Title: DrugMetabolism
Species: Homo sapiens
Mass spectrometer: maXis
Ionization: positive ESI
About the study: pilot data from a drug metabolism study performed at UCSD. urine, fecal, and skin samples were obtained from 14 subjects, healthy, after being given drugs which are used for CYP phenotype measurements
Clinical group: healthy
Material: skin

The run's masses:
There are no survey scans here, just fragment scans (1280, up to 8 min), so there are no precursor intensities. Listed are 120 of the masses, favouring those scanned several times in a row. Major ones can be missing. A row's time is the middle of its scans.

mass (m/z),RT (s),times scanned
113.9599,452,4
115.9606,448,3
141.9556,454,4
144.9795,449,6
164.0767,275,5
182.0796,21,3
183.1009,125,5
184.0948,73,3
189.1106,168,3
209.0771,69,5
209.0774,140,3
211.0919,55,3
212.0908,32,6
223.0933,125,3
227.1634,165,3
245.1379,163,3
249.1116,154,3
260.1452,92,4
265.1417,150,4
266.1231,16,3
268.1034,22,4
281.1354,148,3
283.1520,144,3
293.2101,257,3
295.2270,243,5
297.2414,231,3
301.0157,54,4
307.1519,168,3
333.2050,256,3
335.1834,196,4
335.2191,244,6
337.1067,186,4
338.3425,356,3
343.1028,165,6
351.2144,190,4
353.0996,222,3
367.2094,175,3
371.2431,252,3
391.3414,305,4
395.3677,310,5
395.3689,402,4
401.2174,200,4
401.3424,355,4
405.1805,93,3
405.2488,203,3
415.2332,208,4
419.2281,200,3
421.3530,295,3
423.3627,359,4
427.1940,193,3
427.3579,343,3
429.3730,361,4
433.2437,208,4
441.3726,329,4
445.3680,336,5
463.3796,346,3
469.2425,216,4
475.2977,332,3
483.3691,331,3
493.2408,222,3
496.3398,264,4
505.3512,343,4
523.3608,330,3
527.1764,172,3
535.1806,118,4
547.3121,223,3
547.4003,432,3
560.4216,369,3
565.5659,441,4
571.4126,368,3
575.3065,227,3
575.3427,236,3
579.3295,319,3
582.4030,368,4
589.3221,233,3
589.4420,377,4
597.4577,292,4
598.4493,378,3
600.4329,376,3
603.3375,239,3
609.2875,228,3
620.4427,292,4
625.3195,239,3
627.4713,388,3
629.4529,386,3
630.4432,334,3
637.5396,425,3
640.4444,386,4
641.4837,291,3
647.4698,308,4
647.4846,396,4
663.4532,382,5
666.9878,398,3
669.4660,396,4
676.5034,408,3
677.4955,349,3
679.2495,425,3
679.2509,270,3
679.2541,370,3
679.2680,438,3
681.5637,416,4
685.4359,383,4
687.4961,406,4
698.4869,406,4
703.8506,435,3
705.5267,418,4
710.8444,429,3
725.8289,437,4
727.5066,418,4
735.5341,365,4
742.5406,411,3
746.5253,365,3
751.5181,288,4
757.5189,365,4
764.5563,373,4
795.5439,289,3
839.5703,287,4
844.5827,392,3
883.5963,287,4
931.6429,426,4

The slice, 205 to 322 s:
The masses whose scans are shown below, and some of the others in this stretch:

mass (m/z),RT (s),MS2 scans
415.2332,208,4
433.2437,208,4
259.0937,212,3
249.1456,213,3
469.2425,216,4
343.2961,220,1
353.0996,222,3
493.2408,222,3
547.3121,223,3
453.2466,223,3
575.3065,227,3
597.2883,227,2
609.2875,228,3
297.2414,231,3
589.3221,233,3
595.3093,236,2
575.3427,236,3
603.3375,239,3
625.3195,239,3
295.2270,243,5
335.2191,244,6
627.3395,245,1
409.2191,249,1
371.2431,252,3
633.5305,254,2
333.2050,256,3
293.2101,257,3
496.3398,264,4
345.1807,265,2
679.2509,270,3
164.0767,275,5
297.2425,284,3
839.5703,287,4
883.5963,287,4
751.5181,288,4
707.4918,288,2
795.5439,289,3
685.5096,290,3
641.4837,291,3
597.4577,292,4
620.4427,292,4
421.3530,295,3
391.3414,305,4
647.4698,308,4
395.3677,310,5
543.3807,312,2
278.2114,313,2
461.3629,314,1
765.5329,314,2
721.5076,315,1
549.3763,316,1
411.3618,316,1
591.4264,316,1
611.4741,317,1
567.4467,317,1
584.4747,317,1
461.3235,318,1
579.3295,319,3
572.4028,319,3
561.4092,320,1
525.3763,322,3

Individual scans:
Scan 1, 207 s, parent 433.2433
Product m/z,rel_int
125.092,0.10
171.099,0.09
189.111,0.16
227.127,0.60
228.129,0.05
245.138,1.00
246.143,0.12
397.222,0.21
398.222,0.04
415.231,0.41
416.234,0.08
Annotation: Ion formula probably C21H37O9+.
Peaks: 415.231 C21H35O8+ (loss of H2O); 397.222 C21H33O7+ (loss of 2 H2O); 245.138 C12H21O5+ (loss of C9H16O4); 227.127 C12H19O4+; 189.111 C9H17O4+

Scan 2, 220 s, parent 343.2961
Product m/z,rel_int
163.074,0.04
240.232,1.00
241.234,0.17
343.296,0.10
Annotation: Composition C19H39N2O3+; not identified further. (p = 1.00). Likely class: Carboxylic acids and derivatives.
Peaks: 343.296 C19H39N2O3+ (precursor); 240.232 C15H30NO+ (loss of C4H9NO2); 163.074 C10H11O2+

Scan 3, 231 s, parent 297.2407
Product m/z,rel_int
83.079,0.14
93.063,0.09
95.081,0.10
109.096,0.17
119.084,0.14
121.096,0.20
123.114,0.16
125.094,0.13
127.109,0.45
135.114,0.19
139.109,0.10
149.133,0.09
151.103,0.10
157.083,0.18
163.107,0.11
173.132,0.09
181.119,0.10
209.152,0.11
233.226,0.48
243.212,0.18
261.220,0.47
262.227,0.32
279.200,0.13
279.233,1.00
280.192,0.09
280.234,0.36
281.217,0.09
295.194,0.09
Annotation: Composition C18H33O3+; not identified further. (p = 0.91).
Peaks: 279.233 C18H31O2+ (loss of H2O); 261.220 C18H29O+ (loss of 2 H2O); 243.212 C18H27+ (loss of 3 H2O); 233.226 C17H29+ (loss of CH2O2 + H2O); 209.152 C13H21O2+ (loss of C5H12O); 149.133 C11H17+ (loss of C7H16O3); 139.109 C9H15O+ (loss of C9H18O2); 125.094 C8H13O+ (loss of C10H20O2); 119.084 C9H11+

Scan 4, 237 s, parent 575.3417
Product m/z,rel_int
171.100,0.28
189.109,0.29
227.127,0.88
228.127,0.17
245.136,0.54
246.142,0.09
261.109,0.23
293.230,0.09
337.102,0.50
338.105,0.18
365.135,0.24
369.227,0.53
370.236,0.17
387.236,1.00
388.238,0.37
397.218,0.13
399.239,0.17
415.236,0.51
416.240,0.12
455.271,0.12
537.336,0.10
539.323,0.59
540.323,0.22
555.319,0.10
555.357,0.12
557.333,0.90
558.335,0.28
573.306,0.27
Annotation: C29H51O11+; most likely C29H50O11 as [M+H]+. No structure assigned. (p = 0.92). Likely class: Glycerolipids.
Peaks: 557.333 C29H49O10+ (loss of H2O); 539.323 C29H47O9+ (loss of 2 H2O); 399.239 C21H35O7+ (loss of C8H16O4); 397.218 C21H33O7+ (loss of C8H18O4); 387.236 C20H35O7+ (loss of C9H16O4); 369.227 C20H33O6+; 293.230 C15H33O5+; 261.109 C15H17O4+; 245.136 C12H21O5+; 227.127 C12H19O4+; 171.100 C9H15O3+

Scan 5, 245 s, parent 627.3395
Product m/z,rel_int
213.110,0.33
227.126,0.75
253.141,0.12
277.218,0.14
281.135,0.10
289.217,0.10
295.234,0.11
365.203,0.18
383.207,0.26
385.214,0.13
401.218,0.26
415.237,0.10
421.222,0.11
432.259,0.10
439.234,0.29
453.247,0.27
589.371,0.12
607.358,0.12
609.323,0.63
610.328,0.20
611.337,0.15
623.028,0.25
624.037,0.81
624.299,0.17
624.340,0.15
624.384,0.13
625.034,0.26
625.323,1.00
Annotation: Losses from the precursor: H2O to 609.323.

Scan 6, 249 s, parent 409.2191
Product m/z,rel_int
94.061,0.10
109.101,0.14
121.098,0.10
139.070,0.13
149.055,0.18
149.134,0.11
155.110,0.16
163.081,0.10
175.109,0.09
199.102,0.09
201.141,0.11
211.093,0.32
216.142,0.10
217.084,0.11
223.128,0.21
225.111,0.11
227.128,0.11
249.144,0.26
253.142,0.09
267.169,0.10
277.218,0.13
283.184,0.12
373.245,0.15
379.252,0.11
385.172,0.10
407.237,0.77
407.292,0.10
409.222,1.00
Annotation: Low-mass fragments fit 149.134 C11H17+, 109.101 C8H13+.

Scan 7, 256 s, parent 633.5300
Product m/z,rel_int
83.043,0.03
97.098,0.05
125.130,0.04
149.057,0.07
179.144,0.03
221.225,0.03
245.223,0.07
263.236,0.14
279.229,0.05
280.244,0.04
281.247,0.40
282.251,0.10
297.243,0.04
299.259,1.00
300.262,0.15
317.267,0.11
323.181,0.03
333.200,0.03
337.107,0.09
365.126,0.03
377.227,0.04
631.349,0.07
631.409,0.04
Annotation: Composition C36H73O8+; not identified further. (p = 1.00). Likely class: Fatty Acyls.
Peaks: 317.267 C18H37O4+; 299.259 C18H35O3+; 297.243 C18H33O3+; 281.247 C18H33O2+; 279.229 C18H31O2+; 263.236 C18H31O+; 149.057 C9H9O2+

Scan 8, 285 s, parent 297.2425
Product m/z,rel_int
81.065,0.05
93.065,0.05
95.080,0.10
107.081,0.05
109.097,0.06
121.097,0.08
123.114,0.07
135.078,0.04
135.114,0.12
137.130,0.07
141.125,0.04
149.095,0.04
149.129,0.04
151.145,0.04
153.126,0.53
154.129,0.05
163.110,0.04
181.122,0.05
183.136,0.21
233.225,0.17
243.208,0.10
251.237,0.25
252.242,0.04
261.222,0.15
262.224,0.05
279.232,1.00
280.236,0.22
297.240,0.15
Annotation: C18H33O3+; most likely C18H32O3 as [M+H]+. No structure assigned. (p = 0.85).
Peaks: 297.240 C18H33O3+ (precursor); 279.232 C18H31O2+ (loss of H2O); 261.222 C18H29O+ (loss of 2 H2O); 251.237 C17H31O+ (loss of CH2O2); 243.208 C18H27+ (loss of 3 H2O); 233.225 C17H29+ (loss of CH2O2 + H2O); 183.136 C11H19O2+ (loss of C7H14O); 181.122 C11H17O2+ (loss of C7H16O); 163.110 C11H15O+; 153.126 C10H17O+ (loss of C8H16O2); 149.095 C10H13O+; 141.125 C9H17O+ (loss of C9H16O2)

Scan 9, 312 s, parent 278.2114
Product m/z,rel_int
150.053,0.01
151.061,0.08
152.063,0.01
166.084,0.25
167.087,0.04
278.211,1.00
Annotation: C17H27NO2, seen as [M+H]+; assigned to 2-Ethylhexyl 4-(dimethylamino)benzoate, CCCCC(CC)COC(=O)c1ccc(N(C)C)cc1. (p = 0.96).
Peaks: 278.211 C17H28NO2+ (precursor); 166.084 C9H12NO2+ (loss of C8H16); 150.053 C8H8NO2+ (loss of C9H20)
Chance of each structure for C17H27NO2 [M+H]+: 96% 2-Ethylhexyl 4-(dimethylamino)benzoate, CCCCC(CC)COC(=O)c1ccc(N(C)C)cc1; 4% something else

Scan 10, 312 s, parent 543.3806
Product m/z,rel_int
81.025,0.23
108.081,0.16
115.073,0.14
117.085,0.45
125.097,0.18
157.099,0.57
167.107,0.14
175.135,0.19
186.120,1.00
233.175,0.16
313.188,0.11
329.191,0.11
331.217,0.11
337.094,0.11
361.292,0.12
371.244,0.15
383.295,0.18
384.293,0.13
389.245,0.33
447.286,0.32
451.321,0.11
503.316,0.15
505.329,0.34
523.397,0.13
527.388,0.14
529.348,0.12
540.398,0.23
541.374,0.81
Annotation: Low-mass fragments fit 125.097 C8H13O+, 108.081 C7H10N+.

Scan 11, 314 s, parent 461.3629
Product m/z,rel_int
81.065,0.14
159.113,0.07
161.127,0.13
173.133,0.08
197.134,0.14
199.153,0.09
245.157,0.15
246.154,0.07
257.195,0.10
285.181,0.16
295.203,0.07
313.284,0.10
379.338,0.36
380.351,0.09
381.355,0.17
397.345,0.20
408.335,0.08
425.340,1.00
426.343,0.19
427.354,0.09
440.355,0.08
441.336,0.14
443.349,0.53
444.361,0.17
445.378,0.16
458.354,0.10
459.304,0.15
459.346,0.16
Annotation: Composition C29H49O4+; not identified further.

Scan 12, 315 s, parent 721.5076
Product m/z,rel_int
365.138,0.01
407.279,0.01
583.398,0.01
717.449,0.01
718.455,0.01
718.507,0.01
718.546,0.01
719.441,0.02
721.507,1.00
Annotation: Ion formula probably C36H74NaO12+. Another ion of the same compound would help confirm this.

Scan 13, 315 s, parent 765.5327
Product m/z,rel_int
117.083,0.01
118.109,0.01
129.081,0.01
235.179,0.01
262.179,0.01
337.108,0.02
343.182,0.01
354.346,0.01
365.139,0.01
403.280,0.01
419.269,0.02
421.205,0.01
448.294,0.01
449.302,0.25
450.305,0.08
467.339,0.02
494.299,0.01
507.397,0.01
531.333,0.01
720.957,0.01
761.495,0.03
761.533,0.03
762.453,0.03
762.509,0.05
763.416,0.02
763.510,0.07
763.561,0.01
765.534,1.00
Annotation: Ion formula probably C42H79NaO8P+. Another ion of the same compound would help confirm this.

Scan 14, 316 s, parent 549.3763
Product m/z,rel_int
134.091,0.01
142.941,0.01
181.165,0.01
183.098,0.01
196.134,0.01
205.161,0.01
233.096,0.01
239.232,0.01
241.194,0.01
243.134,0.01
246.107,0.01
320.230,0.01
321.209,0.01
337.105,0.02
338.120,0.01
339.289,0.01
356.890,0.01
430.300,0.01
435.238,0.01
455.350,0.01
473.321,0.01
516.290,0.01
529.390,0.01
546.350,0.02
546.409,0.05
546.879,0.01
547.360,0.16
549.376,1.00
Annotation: Ion formula probably C32H53O7+. A better scan would help confirm this.

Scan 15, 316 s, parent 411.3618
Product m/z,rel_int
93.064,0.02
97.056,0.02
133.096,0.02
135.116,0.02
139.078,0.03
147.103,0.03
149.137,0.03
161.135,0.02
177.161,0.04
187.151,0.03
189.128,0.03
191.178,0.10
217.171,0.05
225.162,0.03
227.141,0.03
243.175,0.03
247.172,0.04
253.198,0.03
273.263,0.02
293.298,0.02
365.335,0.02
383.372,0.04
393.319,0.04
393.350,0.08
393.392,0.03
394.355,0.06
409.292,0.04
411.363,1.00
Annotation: Ion formula probably C29H47O+.

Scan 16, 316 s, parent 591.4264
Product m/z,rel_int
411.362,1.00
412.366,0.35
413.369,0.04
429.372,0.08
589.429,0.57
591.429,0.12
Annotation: C35H59O7+; most likely C35H58O7 as [M+H]+. No structure assigned. (p = 0.95).
Peaks: 591.429 C35H59O7+ (precursor); 429.372 C29H49O2+ (loss of C6H10O5); 411.362 C29H47O+ (loss of C6H12O6)
Chance of each structure for C35H58O7 [M+H]+: 47% CCC(CCC(C)C1CCC2C3C(=O)C=C4CC(OC5OC(CO)C(O)C(O)C5O)CCC4(C)C3CCC12C)C(C)C; 53% something else

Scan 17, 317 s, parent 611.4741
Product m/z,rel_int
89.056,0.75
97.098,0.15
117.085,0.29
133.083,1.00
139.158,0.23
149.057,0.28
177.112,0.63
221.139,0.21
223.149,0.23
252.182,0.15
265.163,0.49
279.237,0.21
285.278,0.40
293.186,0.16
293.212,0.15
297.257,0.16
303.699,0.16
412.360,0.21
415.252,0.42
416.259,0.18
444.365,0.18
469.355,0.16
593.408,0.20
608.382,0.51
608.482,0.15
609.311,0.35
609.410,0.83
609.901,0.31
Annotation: Ion formula probably C32H67O10+. Some main peaks are unassigned, so the spectrum may be mixed.

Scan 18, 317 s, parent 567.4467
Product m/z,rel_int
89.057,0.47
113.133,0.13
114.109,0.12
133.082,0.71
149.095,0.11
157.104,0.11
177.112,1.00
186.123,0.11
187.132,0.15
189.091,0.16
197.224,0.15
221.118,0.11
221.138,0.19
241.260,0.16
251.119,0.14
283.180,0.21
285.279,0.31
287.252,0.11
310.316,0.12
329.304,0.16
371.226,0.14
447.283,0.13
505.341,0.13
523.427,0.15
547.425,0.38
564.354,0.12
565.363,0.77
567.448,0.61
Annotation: Ion formula probably C30H63O9+.

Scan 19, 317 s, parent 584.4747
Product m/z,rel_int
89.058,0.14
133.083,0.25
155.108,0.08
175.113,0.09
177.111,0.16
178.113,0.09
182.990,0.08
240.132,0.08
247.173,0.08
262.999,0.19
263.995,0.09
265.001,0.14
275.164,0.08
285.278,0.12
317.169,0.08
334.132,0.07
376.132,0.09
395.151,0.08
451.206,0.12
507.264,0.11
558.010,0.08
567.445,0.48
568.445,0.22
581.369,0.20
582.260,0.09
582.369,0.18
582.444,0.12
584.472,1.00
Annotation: Ion formula probably C30H66NO9+.

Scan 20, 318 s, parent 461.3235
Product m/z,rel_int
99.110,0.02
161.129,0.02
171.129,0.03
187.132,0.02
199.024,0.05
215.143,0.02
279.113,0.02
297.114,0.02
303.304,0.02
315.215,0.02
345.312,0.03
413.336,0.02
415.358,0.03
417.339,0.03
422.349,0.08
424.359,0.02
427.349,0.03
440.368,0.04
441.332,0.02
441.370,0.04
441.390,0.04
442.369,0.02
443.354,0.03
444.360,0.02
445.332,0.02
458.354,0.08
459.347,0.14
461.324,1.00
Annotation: Ion formula probably C28H45O5+. A better scan would help confirm this.

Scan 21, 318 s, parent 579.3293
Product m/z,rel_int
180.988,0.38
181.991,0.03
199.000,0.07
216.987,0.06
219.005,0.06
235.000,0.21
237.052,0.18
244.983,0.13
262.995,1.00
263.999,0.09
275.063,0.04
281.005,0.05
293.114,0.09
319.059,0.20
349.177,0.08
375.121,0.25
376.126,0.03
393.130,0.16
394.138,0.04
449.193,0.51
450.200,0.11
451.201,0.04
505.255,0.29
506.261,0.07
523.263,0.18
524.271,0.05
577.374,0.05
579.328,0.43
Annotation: Ion formula probably C28H52O10P+. (p = 0.67).
Peaks: 579.328 C28H52O10P+ (precursor); 523.263 C24H44O10P+ (loss of C4H8); 505.255 C24H42O9P+ (loss of C4H10O); 449.193 C20H34O9P+ (loss of C8H18O); 393.130 C16H26O9P+ (loss of C12H26O); 349.177 C16H30O6P+; 244.983 C8H6O7P+; 216.987 C7H6O6P+; 180.988 C4H6O6P+

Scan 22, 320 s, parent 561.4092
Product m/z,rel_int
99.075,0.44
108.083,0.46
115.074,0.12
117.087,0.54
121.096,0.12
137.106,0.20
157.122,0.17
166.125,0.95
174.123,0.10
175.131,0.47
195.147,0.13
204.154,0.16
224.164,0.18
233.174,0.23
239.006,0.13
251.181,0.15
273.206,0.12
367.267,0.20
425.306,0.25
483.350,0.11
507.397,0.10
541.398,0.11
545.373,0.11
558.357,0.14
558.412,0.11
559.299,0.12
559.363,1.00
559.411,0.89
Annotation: Ion formula probably C34H57O6+. A better scan would help confirm this. Some main peaks are unassigned, so the spectrum may be mixed.

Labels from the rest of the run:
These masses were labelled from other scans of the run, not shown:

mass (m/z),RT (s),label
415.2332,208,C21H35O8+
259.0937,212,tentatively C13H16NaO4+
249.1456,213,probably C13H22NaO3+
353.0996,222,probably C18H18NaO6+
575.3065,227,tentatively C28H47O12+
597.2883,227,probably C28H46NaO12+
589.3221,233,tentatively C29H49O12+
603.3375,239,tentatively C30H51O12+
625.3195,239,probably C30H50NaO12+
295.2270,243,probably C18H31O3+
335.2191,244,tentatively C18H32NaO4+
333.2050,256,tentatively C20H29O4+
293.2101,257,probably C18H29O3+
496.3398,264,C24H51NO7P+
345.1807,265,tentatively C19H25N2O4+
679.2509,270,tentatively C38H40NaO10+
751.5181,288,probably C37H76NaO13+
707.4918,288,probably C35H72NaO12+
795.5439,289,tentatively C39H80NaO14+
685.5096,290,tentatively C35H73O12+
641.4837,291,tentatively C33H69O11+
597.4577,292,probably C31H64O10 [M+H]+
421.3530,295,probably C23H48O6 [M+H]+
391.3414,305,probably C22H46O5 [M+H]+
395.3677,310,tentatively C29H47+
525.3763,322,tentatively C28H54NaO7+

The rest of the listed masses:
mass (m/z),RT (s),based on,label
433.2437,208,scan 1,tentatively C21H37O9+
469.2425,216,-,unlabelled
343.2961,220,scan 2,C19H39N2O3+
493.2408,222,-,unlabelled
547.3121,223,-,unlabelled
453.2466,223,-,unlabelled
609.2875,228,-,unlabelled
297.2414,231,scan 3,C18H33O3+
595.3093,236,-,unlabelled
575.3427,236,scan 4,probably C29H50O11 [M+H]+
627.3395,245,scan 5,unlabelled
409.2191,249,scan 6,unlabelled
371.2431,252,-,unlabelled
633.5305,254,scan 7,C36H73O8+
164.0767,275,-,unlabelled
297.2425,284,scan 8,probably C18H32O3 [M+H]+
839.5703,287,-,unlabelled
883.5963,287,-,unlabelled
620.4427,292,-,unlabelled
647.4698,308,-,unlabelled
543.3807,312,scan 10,unlabelled
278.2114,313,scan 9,"2-Ethylhexyl 4-(dimethylamino)benzoate, C17H27NO2 [M+H]+"
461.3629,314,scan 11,probably C29H49O4+
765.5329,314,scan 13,tentatively C42H79NaO8P+
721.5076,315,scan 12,tentatively C36H74NaO12+
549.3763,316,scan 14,tentatively C32H53O7+
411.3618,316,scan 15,tentatively C29H47O+
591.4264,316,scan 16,probably C35H58O7 [M+H]+
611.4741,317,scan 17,tentatively C32H67O10+ (the spectrum may be mixed)
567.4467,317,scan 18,tentatively C30H63O9+
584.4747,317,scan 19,tentatively C30H66NO9+
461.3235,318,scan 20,tentatively C28H45O5+
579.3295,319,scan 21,tentatively C28H52O10P+
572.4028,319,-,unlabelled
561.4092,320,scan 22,tentatively C34H57O6+ (the spectrum may be mixed)